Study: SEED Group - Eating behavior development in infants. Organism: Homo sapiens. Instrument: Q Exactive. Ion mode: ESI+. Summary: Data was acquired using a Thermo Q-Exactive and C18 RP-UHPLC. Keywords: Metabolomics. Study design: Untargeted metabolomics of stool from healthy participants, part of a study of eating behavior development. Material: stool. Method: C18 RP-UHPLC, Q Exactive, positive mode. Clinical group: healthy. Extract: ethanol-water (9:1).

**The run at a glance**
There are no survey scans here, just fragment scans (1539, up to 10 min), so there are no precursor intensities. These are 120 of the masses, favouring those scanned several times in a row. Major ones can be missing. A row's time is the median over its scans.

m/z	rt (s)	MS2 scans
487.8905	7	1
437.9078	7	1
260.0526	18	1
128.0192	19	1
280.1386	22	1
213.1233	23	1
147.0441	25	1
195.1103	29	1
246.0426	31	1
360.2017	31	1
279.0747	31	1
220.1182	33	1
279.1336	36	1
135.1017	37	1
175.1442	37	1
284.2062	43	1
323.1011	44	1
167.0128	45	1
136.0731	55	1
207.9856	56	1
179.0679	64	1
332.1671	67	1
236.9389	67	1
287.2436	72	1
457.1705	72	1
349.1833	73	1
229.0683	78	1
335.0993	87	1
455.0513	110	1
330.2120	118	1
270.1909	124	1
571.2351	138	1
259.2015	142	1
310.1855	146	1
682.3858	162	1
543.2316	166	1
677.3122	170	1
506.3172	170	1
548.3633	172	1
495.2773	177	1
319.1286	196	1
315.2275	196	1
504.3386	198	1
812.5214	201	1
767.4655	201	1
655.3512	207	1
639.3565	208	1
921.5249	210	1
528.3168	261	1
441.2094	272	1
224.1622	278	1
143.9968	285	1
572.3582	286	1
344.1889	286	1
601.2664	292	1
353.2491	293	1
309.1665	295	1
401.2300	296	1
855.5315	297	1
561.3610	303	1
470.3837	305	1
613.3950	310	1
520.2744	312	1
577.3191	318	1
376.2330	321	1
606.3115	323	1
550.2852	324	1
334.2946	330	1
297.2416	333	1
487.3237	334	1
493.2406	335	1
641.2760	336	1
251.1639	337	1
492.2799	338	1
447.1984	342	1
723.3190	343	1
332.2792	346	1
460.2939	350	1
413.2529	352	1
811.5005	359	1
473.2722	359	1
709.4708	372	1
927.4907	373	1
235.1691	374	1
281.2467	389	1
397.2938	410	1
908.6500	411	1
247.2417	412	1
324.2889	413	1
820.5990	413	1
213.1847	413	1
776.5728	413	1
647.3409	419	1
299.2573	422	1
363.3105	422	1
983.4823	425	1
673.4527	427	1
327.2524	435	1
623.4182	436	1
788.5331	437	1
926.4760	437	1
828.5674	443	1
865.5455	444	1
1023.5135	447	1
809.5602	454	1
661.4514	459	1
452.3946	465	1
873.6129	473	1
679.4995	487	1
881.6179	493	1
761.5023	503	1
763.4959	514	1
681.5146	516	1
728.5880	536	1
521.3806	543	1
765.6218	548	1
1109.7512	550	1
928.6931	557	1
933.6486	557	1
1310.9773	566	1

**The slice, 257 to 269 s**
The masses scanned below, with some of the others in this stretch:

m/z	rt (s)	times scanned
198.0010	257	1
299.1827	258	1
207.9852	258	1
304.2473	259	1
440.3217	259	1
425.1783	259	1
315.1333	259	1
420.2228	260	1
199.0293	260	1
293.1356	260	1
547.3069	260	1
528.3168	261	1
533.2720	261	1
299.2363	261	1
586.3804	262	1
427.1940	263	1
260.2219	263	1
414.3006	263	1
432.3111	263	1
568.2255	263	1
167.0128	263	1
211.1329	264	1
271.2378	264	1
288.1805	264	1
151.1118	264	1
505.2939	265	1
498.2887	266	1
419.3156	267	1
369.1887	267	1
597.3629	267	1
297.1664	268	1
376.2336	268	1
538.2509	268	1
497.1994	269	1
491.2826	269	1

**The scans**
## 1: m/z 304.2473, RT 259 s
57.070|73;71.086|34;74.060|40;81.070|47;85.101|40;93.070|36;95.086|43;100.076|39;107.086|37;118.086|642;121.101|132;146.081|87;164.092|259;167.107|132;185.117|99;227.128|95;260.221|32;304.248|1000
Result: Ion C16H34NO4+, likely [M]+ of C16H34NO4; structure open.
Peaks: 57.070: C4H9+; 71.086: C5H11+; 74.060: C3H8NO+; 81.070: C6H9+; 85.101: C6H13+; 93.070: C7H9+; 95.086: C7H11+; 100.076: C5H10NO+; 107.086: C8H11+; 118.086: C5H12NO2+; 121.101: C9H13+; 146.081: C6H12NO3+; 164.092: C6H14NO4+; 167.107: C10H15O2+; 260.221: C14H30NO3+ (loss of C2H4O); 304.248: C16H34NO4+ precursor
Chance of each structure for C16H34NO4 [M]+: CCCCCCCCCC[N+](CCO)(CCO)CC(=O)O (in silico) 0.22; something else 0.78

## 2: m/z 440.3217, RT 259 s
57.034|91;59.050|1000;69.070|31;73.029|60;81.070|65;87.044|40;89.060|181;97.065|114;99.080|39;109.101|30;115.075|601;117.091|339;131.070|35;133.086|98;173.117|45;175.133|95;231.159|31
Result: Ion C21H46NO8+, likely [M+NH4]+ of C21H42O8; structure open. Likely class: Organooxygen compounds.
Peaks: 57.034: C3H5O+; 59.050: C3H7O+; 73.029: C3H5O2+; 81.070: C6H9+; 87.044: C4H7O2+; 89.060: C4H9O2+; 97.065: C6H9O+; 115.075: C6H11O2+; 117.091: C6H13O2+; 173.117: C9H17O3+; 175.133: C9H19O3+
Chance of each structure for C21H42O8 [M+NH4]+: CC(O)COC(C)COC(C)COC(C)COC(C)COC(C)COCC1CO1 (in silico) 0.10; CC(=O)COC(C)COC(C)COC(C)COC(C)COC(C)COC(C)CO (in silico) 0.03; something else 0.87

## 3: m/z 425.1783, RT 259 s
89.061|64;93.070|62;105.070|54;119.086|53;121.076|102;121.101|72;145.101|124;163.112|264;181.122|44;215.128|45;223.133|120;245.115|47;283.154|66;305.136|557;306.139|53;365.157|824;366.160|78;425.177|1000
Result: Ion C19H30NaO9+, likely [M+Na]+ of C19H30O9; structure open.
Peaks: 89.061: C4H9O2+; 93.070: C7H9+; 105.070: C8H9+; 119.086: C9H11+; 121.101: C9H13+; 145.101: C11H13+; 163.112: C11H15O+; 181.122: C11H17O2+; 215.128: C11H19O4+; 223.133: C13H19O3+; 245.115: C13H18NaO3+; 283.154: C15H23O5+; 305.136: C15H22NaO5+; 365.157: C17H26NaO7+ (loss of C2H4O2); 425.177: C19H30NaO9+ precursor
Chance of each structure for C19H30O9 [M+Na]+: CCC(OC(C)=O)C(C)C1OC(OC(C)=O)(C(=O)OC)CC(OC(C)=O)C1C 0.07; CC(=O)OCC(OC(C)=O)C(OC(C)=O)C1OC(C)(C)CC(OC(C)=O)C1C 0.05; CCC(OC(C)=O)C(OC(C)=O)C1OC(C)(C(=O)OC)CC(OC(C)=O)C1C 0.04; CCC(OC(C)=O)C(OC(C)=O)C1OC(OC(C)=O)(C(=O)OC)CC(C)C1C 0.04; something else 0.80

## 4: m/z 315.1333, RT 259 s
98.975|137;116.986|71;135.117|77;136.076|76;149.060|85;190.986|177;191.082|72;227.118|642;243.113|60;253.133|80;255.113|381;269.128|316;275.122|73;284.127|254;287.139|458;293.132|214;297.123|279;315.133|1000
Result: Ion C17H19N2O4+, likely [M+H]+ of C17H18N2O4; structure open.
Peaks: 135.117: C10H15+; 136.076: C8H10NO+; 149.060: C9H9O2+; 191.082: C10H11N2O2+; 227.118: C14H15N2O+ (loss of C3H4O3); 243.113: C14H15N2O2+ (loss of C3H4O2); 253.133: C16H17N2O+ (loss of CH2O3); 255.113: C15H15N2O2+ (loss of C2H4O2); 269.128: C16H17N2O2+ (loss of CH2O2); 287.139: C16H19N2O3+ (loss of CO); 297.123: C17H17N2O3+ (loss of H2O); 315.133: C17H19N2O4+ precursor
Chance of each structure for C17H18N2O4 [M+H]+: C=CC1=C(C)C(=O)NC1=Cc1[nH]c(C=O)c(CCC(=O)O)c1C 0.13; C=CC1=C(C)C(=Cc2[nH]c(C=O)c(CCC(=O)O)c2C)NC1=O 0.06; something else 0.81

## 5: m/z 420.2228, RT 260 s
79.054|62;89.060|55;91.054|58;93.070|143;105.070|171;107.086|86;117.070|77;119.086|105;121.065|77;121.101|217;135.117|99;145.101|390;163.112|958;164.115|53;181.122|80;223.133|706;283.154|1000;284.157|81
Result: Appears at about the same time as scan 3, and the two masses fit one molecule, C19H30O9, as [M+Na]+ there and [M+NH4]+ here. That would make the ion C19H34NO9+.
Peaks: 79.054: C6H7+; 89.060: C4H9O2+; 91.054: C7H7+; 93.070: C7H9+; 105.070: C8H9+; 107.086: C8H11+; 117.070: C9H9+; 119.086: C9H11+; 121.065: C8H9O+; 121.101: C9H13+; 135.117: C10H15+; 145.101: C11H13+; 163.112: C11H15O+; 181.122: C11H17O2+; 223.133: C13H19O3+; 283.154: C15H23O5+
Chance of each structure for C19H30O9 [M+NH4]+: CC(=O)OCC(OC(C)=O)C(OC(C)=O)C1OC(C)(C)CC(OC(C)=O)C1C 0.07; CCC(OC(C)=O)C(C)C1OC(OC(C)=O)(C(=O)OC)CC(OC(C)=O)C1C 0.03; something else 0.90

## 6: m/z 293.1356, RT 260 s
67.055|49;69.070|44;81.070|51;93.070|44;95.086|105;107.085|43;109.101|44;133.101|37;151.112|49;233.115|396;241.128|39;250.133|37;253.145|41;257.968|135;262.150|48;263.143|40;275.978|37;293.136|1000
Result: Ion C14H22NaO5+, likely [M+Na]+ of C14H22O5; structure open.
Peaks: 67.055: C5H7+; 69.070: C5H9+; 81.070: C6H9+; 93.070: C7H9+; 95.086: C7H11+; 107.085: C8H11+; 109.101: C8H13+; 151.112: C10H15O+; 233.115: C12H18NaO3+ (loss of C2H4O2); 293.136: C14H22NaO5+ precursor

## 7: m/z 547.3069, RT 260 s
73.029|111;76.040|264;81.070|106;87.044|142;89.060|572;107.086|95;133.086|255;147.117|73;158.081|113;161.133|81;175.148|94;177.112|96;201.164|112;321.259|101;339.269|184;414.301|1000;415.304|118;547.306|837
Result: Small ions: 161.133 C12H17+, 158.081 C7H12NO3+, 147.117 C11H15+, 107.086 C8H11+, 89.060 C4H9O2+, 87.044 C4H7O2+, 81.070 C6H9+, 76.040 C2H6NO2+, 73.029 C3H5O2+.

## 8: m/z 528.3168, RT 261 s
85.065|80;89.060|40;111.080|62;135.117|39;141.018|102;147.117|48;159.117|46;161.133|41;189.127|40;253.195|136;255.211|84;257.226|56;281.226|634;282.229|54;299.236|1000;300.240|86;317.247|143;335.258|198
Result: Ion C27H46NO9+, likely [M+NH4]+ of C27H42O9; structure open. Likely class: Steroids and steroid derivatives.
Peaks: 85.065: C5H9O+; 111.080: C7H11O+; 141.018: C6H5O4+; 147.117: C11H15+; 159.117: C12H15+; 161.133: C12H17+; 253.195: C19H25+; 255.211: C19H27+; 257.226: C19H29+; 281.226: C21H29+; 299.236: C21H31O+; 317.247: C21H33O2+; 335.258: C21H35O3+

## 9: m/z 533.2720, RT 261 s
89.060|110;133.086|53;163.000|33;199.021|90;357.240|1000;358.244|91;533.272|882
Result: Comes out with scan 8, and together they fit one molecule, C27H42O9, as [M+NH4]+ there and [M+Na]+ here. So this ion is probably C27H42NaO9+.
Peaks: 89.060: C4H9O2+; 199.021: C6H8NaO6+; 357.240: C21H34NaO3+; 533.272: C27H42NaO9+ precursor
Chance of each structure for C27H42O9 [M+Na]+: 17alpha-hydroxypregnanolone glucuronide, CC(=O)C1(O)CCC2C3CCC4CC(OC5OC(C(=O)O)C(O)C(O)C5O)CCC4(C)C3CCC21C 0.08; CC12CCC(O)CC1CCC1C2CCC2(C)C(C(=O)COC3OC(C(=O)O)C(O)C(O)C3O)CCC12 0.06; something else 0.86

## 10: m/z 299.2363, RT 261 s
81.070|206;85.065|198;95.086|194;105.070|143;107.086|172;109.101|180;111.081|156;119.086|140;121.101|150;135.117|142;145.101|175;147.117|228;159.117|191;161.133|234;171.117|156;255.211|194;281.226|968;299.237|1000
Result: Ion formula C21H31O+; adduct and structure open. Likely class: Steroids and steroid derivatives.
Peaks: 81.070: C6H9+; 85.065: C5H9O+; 95.086: C7H11+; 105.070: C8H9+; 107.086: C8H11+; 109.101: C8H13+; 111.081: C7H11O+; 119.086: C9H11+; 121.101: C9H13+; 135.117: C10H15+; 145.101: C11H13+; 147.117: C11H15+; 159.117: C12H15+; 161.133: C12H17+; 171.117: C13H15+; 255.211: C19H27+ (loss of C2H4O); 281.226: C21H29+ (loss of H2O); 299.237: C21H31O+ precursor

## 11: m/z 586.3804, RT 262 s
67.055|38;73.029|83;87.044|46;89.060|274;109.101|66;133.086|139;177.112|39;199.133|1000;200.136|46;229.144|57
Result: Ion C27H56NO12+, likely [M+NH4]+ of C27H52O12; structure open.
Peaks: 73.029: C3H5O2+; 87.044: C4H7O2+; 89.060: C4H9O2+; 109.101: C8H13+; 199.133: C11H19O3+; 229.144: C12H21O4+

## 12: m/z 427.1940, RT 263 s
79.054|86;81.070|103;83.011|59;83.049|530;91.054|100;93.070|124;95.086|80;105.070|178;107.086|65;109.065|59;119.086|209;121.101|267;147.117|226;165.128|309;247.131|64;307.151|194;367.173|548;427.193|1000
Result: Ion C19H32NaO9+, likely [M+Na]+ of C19H32O9; structure open. Likely class: Carboxylic acids and derivatives.
Peaks: 79.054: C6H7+; 81.070: C6H9+; 83.011: C2H4NaO2+; 83.049: C5H7O+; 91.054: C7H7+; 93.070: C7H9+; 95.086: C7H11+; 105.070: C8H9+; 107.086: C8H11+; 109.065: C7H9O+; 119.086: C9H11+; 121.101: C9H13+; 147.117: C11H15+; 165.128: C11H17O+; 247.131: C13H20NaO3+; 307.151: C15H24NaO5+; 367.173: C17H28NaO7+ (loss of C2H4O2); 427.193: C19H32NaO9+ precursor

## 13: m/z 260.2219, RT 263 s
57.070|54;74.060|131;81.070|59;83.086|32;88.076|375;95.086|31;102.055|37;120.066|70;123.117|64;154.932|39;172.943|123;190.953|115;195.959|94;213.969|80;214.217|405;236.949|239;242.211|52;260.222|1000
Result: Ion C14H30NO3+, likely [M+H]+ of C14H29NO3; structure open. Likely class: Carboxylic acids and derivatives.
Peaks: 57.070: C4H9+; 74.060: C3H8NO+; 81.070: C6H9+; 83.086: C6H11+; 88.076: C4H10NO+; 95.086: C7H11+; 102.055: C4H8NO2+; 120.066: C4H10NO3+; 123.117: C9H15+; 214.217: C13H28NO+ (loss of CH2O2); 242.211: C14H28NO2+ (loss of H2O); 260.222: C14H30NO3+ precursor
Chance of each structure for C14H29NO3 [M+H]+: CCCCCCCCCCN(CCO)CC(=O)O (in silico) 0.07; CCCCCCCCCCNC(C(=O)O)C(C)O 0.04; something else 0.89

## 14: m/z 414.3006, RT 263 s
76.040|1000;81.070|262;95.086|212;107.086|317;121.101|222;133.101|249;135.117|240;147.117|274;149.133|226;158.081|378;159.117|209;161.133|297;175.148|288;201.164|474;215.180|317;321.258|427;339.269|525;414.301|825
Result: Ion formula C26H40NO3+; adduct and structure open. Likely class: Steroids and steroid derivatives.
Peaks: 76.040: C2H6NO2+; 81.070: C6H9+; 95.086: C7H11+; 107.086: C8H11+; 121.101: C9H13+; 135.117: C10H15+; 147.117: C11H15+; 149.133: C11H17+; 158.081: C7H12NO3+; 159.117: C12H15+; 161.133: C12H17+; 175.148: C13H19+; 201.164: C15H21+; 215.180: C16H23+; 321.258: C24H33+ (loss of C2H7NO3); 339.269: C24H35O+ (loss of C2H5NO2); 414.301: C26H40NO3+ precursor

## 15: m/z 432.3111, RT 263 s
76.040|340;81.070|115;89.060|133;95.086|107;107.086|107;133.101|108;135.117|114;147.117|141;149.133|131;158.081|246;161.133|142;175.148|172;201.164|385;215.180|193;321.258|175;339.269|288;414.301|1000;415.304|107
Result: [M+H-H2O]+ of Glycoursodeoxycholic acid (C26H43NO5); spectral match. CC(CCC(=O)NCC(=O)O)C1CCC2C3C(O)CC4CC(O)CCC4(C)C3CCC12C. Belongs to Lipids and lipid-like molecules > Steroids and steroid derivatives.
Peaks: 76.040: C2H6NO2+; 81.070: C6H9+; 95.086: C7H11+; 107.086: C8H11+; 135.117: C10H15+; 147.117: C11H15+; 149.133: C11H17+; 158.081: C7H12NO3+ (piece *C(C)CCC(=O)NCC(=O)O); 161.133: C12H17+; 175.148: C13H19+; 201.164: C15H21+; 215.180: C16H23+; 321.258: C24H33+; 339.269: C24H35O+ (loss of C2H7NO3); 414.301: C26H40NO3+ (loss of H2O)

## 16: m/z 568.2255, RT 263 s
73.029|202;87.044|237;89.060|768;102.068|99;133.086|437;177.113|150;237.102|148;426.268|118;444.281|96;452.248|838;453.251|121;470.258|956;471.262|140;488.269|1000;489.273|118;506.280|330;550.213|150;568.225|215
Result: Losses from the precursor: SO3 to 488.269. Small ions: 89.060 C4H9O2+, 87.044 C4H7O2+, 73.029 C3H5O2+.

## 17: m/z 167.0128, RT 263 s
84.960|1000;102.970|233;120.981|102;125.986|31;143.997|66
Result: Reads as inorganic or metal-containing ion.

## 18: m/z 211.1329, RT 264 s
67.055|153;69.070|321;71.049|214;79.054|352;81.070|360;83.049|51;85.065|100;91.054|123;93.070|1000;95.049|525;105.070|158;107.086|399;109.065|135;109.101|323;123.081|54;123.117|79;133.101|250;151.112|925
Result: Ion formula C12H19O3+; adduct and structure open.
Peaks: 67.055: C5H7+; 69.070: C5H9+; 71.049: C4H7O+; 79.054: C6H7+; 81.070: C6H9+; 83.049: C5H7O+; 85.065: C5H9O+; 91.054: C7H7+; 93.070: C7H9+; 95.049: C6H7O+; 105.070: C8H9+; 107.086: C8H11+; 109.065: C7H9O+; 109.101: C8H13+; 123.081: C8H11O+ (loss of C4H8O2); 123.117: C9H15+ (loss of C3H4O3); 151.112: C10H15O+ (loss of C2H4O2)

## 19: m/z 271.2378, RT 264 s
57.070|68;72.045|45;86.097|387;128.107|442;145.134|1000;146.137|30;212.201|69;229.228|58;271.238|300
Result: Ion C15H31N2O2+, likely [M+H]+ of C15H30N2O2; structure open.
Peaks: 57.070: C4H9+; 72.045: C3H6NO+; 86.097: C5H12N+; 128.107: C7H14NO+; 145.134: C7H17N2O+; 212.201: C13H26NO+ (loss of C2H5NO); 229.228: C13H29N2O+ (loss of C2H2O); 271.238: C15H31N2O2+ precursor
Chance of each structure for C15H30N2O2 [M+H]+: CCCCCCCC(=O)NCCCCCNC(C)=O (in silico) 0.22; something else 0.78

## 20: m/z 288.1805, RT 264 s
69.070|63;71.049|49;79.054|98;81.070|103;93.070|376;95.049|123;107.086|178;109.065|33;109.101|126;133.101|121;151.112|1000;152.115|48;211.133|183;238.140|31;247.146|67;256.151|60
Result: Appears at about the same time as scan 6, and together they fit one molecule, C14H22O5, as [M+Na]+ there and [M+NH4]+ here. So this ion is probably C14H26NO5+.
Peaks: 69.070: C5H9+; 71.049: C4H7O+; 79.054: C6H7+; 81.070: C6H9+; 93.070: C7H9+; 95.049: C6H7O+; 107.086: C8H11+; 109.101: C8H13+; 151.112: C10H15O+; 211.133: C12H19O3+ (loss of C2H7NO2)

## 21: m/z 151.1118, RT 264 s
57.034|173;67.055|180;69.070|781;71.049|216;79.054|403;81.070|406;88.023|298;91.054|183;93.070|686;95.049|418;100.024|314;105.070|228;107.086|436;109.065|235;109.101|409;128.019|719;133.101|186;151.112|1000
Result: Ion formula C10H15O+; adduct and structure open.
Peaks: 57.034: C3H5O+ (loss of C7H10); 67.055: C5H7+ (loss of C5H8O); 69.070: C5H9+ (loss of C5H6O); 71.049: C4H7O+ (loss of C6H8); 79.054: C6H7+ (loss of C4H8O); 81.070: C6H9+ (loss of C4H6O); 91.054: C7H7+ (loss of C3H8O); 93.070: C7H9+ (loss of C3H6O); 95.049: C6H7O+ (loss of C4H8); 105.070: C8H9+ (loss of C2H6O); 107.086: C8H11+ (loss of C2H4O); 109.065: C7H9O+ (loss of C3H6); 109.101: C8H13+ (loss of C2H2O); 151.112: C10H15O+ precursor

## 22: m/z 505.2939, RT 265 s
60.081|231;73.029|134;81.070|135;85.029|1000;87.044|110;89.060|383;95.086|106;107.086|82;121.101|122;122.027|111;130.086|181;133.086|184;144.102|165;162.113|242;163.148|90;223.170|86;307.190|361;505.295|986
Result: Small ions: 163.148 C12H19+, 162.113 C7H16NO3+, 144.102 C7H14NO2+, 130.086 C6H12NO2+, 121.101 C9H13+, 107.086 C8H11+, 95.086 C7H11+, 89.060 C4H9O2+, 87.044 C4H7O2+, 85.029 C4H5O2+, 81.070 C6H9+, 73.029 C3H5O2+, 60.081 C3H10N+. Formula candidates: C24H45N2O7S+ 0.29.

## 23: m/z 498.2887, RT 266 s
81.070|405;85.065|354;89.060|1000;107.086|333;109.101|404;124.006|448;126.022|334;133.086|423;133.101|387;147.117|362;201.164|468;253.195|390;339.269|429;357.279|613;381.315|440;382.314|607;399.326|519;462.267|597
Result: Ion formula C26H44NO6S+; adduct and structure open. Likely class: Steroids and steroid derivatives.
Peaks: 81.070: C6H9+; 85.065: C5H9O+; 107.086: C8H11+; 109.101: C8H13+; 124.006: C2H6NO3S+; 126.022: C2H8NO3S+; 147.117: C11H15+; 201.164: C15H21+; 253.195: C19H25+; 339.269: C24H35O+; 357.279: C24H37O2+; 382.314: C23H44NOS+; 462.267: C26H40NO4S+ (loss of 2 H2O)

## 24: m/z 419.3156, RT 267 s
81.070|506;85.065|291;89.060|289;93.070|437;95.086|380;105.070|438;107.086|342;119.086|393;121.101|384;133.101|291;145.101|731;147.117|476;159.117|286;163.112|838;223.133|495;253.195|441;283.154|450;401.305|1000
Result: Losses from the precursor: H2O to 401.305. Small ions: 163.112 C11H15O+, 159.117 C12H15+, 147.117 C11H15+, 145.101 C11H13+, 121.101 C9H13+, 119.086 C9H11+, 107.086 C8H11+, 105.070 C8H9+, 95.086 C7H11+, 93.070 C7H9+, 89.060 C4H9O2+, 85.065 C5H9O+, 81.070 C6H9+.

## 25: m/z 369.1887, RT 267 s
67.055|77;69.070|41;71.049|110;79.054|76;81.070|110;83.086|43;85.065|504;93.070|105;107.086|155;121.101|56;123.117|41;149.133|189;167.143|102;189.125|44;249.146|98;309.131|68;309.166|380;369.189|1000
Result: Ion C17H30NaO7+, likely [M+Na]+ of C17H30O7; structure open.
Peaks: 67.055: C5H7+; 69.070: C5H9+; 71.049: C4H7O+; 79.054: C6H7+; 81.070: C6H9+; 83.086: C6H11+; 85.065: C5H9O+; 93.070: C7H9+; 107.086: C8H11+; 121.101: C9H13+; 123.117: C9H15+; 149.133: C11H17+; 167.143: C11H19O+; 189.125: C11H18NaO+; 249.146: C13H22NaO3+; 309.131: C14H22NaO6+ (loss of C3H8O); 369.189: C17H30NaO7+ precursor

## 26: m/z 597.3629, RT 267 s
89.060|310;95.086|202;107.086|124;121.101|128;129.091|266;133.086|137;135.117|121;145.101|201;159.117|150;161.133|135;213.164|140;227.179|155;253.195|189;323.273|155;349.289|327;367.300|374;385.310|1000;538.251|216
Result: Ion formula C32H53O10+; adduct and structure open. Likely class: Steroids and steroid derivatives.
Peaks: 89.060: C4H9O2+; 95.086: C7H11+; 107.086: C8H11+; 121.101: C9H13+; 129.091: C7H13O2+; 135.117: C10H15+; 145.101: C11H13+; 159.117: C12H15+; 161.133: C12H17+; 213.164: C16H21+; 227.179: C17H23+; 253.195: C19H25+; 323.273: C24H35+; 367.300: C26H39O+; 385.310: C26H41O2+

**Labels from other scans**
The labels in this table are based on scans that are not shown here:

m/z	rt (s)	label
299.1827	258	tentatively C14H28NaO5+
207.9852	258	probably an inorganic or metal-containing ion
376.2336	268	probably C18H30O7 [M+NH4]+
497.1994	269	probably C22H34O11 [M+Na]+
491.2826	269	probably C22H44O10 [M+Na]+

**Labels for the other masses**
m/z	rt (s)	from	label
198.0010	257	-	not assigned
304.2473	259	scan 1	probably C16H34NO4 [M]+
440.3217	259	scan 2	probably C21H42O8 [M+NH4]+
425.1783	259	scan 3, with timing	probably [M+Na]+ of the molecule that gives 420.2228 (C19H30O9)
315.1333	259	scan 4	probably C17H18N2O4 [M+H]+
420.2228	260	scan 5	probably C19H30O9 [M+NH4]+
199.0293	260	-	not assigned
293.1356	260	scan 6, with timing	probably [M+Na]+ of the molecule that gives 288.1805 (C14H22O5)
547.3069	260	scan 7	not assigned
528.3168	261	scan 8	probably C27H42O9 [M+NH4]+
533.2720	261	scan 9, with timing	probably [M+Na]+ of the molecule that gives 528.3168 (C27H42O9)
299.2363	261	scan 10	C21H31O+
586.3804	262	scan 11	probably C27H52O12 [M+NH4]+
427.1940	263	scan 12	probably C19H32O9 [M+Na]+
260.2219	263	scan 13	probably C14H29NO3 [M+H]+
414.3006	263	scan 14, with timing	probably [M+H-2H2O]+ of the molecule that gives 432.3111 (putatively Glycoursodeoxycholic acid)
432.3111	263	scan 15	putatively Glycoursodeoxycholic acid, C26H43NO5 [M+H-H2O]+
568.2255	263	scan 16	not assigned
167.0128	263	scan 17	probably an inorganic or metal-containing ion
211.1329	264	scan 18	C12H19O3+
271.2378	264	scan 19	probably C15H30N2O2 [M+H]+
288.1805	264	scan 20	probably C14H22O5 [M+NH4]+
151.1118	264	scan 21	C10H15O+
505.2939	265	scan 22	not assigned
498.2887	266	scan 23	C26H44NO6S+
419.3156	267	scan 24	not assigned
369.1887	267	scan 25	probably C17H30O7 [M+Na]+
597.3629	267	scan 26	C32H53O10+
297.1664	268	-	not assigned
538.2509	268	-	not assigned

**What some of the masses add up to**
- At 260 s, 2 masses probably come from one molecule, C19H30O9: 420.2228 [M+NH4]+ and 425.1783 [M+Na]+.
- At 261 s, 2 masses probably come from one molecule, C27H42O9: 528.3168 [M+NH4]+ and 533.2720 [M+Na]+.
- At 263 s, 2 masses probably come from one molecule, putatively Glycoursodeoxycholic acid (C26H43NO5): 432.3111 [M+H-H2O]+ and 414.3006 [M+H-2H2O]+.
- At 264 s, 2 masses probably come from one molecule, C14H22O5: 288.1805 [M+NH4]+ and 293.1356 [M+Na]+.